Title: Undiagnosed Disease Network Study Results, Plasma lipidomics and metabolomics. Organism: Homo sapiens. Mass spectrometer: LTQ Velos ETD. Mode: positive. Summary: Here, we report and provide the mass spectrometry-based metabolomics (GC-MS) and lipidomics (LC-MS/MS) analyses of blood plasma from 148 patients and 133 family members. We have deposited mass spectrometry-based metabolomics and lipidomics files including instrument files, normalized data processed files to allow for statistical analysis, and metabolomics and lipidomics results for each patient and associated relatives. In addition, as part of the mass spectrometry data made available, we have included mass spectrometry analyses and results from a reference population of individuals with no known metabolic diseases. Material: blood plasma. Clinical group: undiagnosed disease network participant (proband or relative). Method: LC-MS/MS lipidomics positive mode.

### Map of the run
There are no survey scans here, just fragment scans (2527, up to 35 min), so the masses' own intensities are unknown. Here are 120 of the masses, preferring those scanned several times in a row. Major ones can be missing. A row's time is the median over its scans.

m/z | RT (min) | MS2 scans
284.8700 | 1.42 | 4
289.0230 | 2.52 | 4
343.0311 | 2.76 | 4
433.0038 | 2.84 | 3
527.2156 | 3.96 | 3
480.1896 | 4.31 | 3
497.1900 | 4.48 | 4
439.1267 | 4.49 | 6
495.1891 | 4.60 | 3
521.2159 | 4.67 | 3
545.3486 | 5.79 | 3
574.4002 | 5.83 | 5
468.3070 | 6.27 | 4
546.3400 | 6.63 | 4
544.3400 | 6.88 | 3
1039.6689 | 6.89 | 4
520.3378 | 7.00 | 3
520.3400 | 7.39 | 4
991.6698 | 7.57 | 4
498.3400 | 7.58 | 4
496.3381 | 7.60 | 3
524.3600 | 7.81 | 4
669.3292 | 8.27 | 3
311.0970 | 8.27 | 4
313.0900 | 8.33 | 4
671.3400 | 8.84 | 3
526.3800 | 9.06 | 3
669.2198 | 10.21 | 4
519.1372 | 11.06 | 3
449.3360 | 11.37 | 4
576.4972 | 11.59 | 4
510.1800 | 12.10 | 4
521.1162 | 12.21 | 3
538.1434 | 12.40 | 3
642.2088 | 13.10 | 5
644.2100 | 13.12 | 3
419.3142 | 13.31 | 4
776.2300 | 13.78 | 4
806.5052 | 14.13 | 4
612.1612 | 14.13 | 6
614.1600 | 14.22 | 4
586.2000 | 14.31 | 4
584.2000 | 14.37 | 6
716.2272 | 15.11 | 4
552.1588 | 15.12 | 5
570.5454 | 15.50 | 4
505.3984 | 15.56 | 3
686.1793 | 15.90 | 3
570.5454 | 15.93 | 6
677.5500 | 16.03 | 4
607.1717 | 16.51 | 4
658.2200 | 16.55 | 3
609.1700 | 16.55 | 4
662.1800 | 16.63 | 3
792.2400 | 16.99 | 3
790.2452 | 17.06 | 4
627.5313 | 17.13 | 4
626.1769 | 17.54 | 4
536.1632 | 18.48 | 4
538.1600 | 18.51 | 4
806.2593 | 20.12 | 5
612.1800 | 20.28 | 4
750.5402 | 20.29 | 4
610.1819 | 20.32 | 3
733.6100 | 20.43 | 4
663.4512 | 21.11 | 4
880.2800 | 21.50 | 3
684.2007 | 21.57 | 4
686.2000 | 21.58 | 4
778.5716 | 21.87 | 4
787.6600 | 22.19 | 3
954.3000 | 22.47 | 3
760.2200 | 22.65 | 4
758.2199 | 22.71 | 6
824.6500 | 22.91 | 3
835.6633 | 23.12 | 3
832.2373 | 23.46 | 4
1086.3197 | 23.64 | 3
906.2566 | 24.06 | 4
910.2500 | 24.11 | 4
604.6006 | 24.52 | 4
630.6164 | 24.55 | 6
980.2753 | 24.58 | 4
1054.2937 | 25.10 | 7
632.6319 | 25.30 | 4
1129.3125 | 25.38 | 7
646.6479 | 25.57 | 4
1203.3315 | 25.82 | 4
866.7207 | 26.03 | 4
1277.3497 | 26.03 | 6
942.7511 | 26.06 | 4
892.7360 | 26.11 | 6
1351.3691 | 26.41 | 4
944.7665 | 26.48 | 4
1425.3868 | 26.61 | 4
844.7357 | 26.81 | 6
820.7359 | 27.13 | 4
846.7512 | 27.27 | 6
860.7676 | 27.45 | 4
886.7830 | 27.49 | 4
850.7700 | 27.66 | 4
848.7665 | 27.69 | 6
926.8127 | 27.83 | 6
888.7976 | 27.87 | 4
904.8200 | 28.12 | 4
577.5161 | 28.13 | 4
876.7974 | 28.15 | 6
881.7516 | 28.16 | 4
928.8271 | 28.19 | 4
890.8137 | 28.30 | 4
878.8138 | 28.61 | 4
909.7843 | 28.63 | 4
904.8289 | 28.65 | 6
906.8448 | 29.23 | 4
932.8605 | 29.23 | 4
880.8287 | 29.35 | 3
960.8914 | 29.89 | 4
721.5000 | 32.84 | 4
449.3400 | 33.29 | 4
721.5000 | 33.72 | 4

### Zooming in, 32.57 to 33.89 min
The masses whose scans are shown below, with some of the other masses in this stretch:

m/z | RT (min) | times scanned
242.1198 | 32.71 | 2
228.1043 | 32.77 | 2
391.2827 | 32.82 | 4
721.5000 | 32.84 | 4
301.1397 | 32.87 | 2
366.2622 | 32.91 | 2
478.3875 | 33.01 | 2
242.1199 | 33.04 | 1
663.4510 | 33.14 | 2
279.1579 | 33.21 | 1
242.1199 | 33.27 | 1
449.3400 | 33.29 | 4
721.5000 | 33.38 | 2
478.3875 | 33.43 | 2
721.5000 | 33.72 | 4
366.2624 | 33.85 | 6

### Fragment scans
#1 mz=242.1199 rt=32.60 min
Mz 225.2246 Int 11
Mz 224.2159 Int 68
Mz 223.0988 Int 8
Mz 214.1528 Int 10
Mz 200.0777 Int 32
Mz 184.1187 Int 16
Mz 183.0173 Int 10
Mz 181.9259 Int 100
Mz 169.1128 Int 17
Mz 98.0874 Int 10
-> Tentative composition C12H20NO2S+. A better scan would help confirm this. Much of the strong signal is not assigned to this ion.

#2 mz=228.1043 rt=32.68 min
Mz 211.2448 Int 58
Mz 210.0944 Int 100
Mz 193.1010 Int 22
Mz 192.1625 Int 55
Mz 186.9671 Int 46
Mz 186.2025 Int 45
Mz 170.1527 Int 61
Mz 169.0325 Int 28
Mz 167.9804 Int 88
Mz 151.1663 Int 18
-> Tentative composition C11H18NO2S+. Much of the strong signal is not assigned to this ion.

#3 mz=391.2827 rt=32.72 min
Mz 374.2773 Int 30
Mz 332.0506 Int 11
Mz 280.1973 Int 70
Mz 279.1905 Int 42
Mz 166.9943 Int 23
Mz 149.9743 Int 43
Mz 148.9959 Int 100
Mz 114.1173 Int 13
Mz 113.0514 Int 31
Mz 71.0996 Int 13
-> Tentative composition C24H39O4+. A better scan would help confirm this. Much of the strong signal is not assigned to this ion.

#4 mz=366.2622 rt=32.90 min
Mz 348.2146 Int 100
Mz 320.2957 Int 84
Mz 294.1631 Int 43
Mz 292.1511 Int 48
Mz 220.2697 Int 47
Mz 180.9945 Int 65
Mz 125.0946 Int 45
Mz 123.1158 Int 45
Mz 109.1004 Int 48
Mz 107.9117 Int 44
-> Tentative composition C21H36NO4+. A better scan would help confirm this.

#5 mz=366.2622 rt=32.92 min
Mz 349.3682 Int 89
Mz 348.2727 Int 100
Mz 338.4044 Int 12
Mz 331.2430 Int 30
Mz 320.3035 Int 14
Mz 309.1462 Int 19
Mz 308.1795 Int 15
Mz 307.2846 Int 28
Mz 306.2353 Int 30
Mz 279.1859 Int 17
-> Tentative composition C21H36NO4+. A better scan would help confirm this. Much of the strong signal is not assigned to this ion.

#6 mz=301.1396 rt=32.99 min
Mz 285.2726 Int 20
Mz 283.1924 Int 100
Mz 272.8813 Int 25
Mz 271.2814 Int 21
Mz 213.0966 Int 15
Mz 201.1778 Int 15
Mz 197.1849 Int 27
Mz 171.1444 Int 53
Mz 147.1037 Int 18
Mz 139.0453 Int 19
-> Tentative composition C16H22NaO4+. A better scan would help confirm this.

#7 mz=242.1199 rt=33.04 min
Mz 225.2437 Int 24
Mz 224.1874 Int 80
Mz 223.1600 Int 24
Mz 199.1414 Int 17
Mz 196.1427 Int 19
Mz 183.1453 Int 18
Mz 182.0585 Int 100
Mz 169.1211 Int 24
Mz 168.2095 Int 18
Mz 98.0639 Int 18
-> Tentative composition C12H20NO2S+. A better scan would help confirm this. Much of the strong signal is not assigned to this ion.

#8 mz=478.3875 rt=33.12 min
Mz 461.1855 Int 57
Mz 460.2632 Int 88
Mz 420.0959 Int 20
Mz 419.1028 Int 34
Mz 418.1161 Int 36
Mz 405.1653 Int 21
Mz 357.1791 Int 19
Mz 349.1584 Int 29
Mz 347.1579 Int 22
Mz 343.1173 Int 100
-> Tentative composition C29H52NO4+. Much of the strong signal is not assigned to this ion.

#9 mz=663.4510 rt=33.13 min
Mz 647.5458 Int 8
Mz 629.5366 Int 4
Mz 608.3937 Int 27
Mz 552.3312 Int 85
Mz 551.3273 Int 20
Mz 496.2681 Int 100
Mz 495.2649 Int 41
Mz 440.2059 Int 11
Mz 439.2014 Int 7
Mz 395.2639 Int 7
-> [M+H]+ of C42H63O4P, probably Tris(2,4-di-tert-butylphenyl)phosphate, CC(C)(C)c1ccc(OP(=O)(Oc2ccc(C(C)(C)C)cc2C(C)(C)C)Oc2ccc(C(C)(C)C)cc2C(C)(C)C)c(C(C)(C)C)c1.

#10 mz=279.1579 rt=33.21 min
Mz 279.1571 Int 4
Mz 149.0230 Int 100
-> Ion C16H23O4+, likely [M+H]+ of C16H22O4; structure open. Estimated probability 0.77. Likely class: Benzene and substituted derivatives.
Possible structures for C16H22O4 [M+H]+ (probability):
- 0.27 Dibutyl phthalate, CCCCOC(=O)c1ccccc1C(=O)OCCCC
- 0.06 Diisobutyl phthalate, CC(C)COC(=O)c1ccccc1C(=O)OCC(C)C
- 0.06 Octyl hydrogen phthalate, CCCCCCCCOC(=O)c1ccccc1C(=O)O
- 0.61 none of these
Peak assignments:
- 149.0230 = C8H5O3+
- 279.1571 = C16H23O4+ precursor

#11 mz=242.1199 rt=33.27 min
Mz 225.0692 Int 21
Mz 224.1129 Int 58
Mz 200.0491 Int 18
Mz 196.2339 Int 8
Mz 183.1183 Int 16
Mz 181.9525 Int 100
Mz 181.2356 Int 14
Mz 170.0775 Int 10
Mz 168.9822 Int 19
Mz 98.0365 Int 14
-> Tentative composition C12H20NO2S+. A better scan would help confirm this. Much of the strong signal is not assigned to this ion.

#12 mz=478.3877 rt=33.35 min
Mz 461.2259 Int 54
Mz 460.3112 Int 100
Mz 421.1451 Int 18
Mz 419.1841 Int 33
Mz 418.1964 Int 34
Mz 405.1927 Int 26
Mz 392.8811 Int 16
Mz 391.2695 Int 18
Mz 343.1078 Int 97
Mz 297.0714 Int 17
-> Tentative composition C29H52NO4+. A better scan would help confirm this. Much of the strong signal is not assigned to this ion.

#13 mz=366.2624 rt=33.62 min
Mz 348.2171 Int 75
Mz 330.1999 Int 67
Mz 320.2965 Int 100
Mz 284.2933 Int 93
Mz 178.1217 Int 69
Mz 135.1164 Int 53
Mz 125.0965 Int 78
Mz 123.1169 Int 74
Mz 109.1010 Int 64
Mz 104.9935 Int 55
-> Tentative composition C21H36NO4+.

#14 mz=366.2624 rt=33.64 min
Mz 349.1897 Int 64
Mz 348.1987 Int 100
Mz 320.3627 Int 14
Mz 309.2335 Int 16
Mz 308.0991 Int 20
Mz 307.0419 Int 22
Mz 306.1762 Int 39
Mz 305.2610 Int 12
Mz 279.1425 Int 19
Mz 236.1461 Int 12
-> Tentative composition C21H36NO4+. A better scan would help confirm this. Much of the strong signal is not assigned to this ion.

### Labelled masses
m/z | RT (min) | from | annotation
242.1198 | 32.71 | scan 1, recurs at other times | tentatively C12H20NO2S+ (the spectrum may be mixed) (perhaps background, or a peak's tail)
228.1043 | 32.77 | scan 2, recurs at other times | tentatively C11H18NO2S+ (the spectrum may be mixed) (perhaps background, or a peak's tail)
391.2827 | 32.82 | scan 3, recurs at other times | tentatively C24H39O4+ (the spectrum may be mixed) (perhaps background, or a peak's tail)
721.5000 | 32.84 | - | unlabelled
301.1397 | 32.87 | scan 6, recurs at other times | tentatively C16H22NaO4+ (perhaps background, or a peak's tail)
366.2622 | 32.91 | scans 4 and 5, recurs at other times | tentatively C21H36NO4+ (perhaps background, or a peak's tail)
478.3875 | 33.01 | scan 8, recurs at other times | tentatively C29H52NO4+ (the spectrum may be mixed) (perhaps background, or a peak's tail)
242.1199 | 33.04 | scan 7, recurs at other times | tentatively C12H20NO2S+ (the spectrum may be mixed) (perhaps background, or a peak's tail)
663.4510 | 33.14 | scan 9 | likely Tris(2,4-di-tert-butylphenyl)phosphate, C42H63O4P [M+H]+, usually a lab contaminant
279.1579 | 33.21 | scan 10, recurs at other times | probably C16H22O4 [M+H]+ (perhaps background, or a peak's tail)
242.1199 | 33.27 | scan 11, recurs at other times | tentatively C12H20NO2S+ (the spectrum may be mixed) (perhaps background, or a peak's tail)
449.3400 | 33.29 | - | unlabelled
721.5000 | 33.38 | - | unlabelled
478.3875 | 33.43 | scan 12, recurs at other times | tentatively C29H52NO4+ (the spectrum may be mixed) (perhaps background, or a peak's tail)
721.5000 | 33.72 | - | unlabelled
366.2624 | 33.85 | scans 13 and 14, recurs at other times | tentatively C21H36NO4+ (perhaps background, or a peak's tail)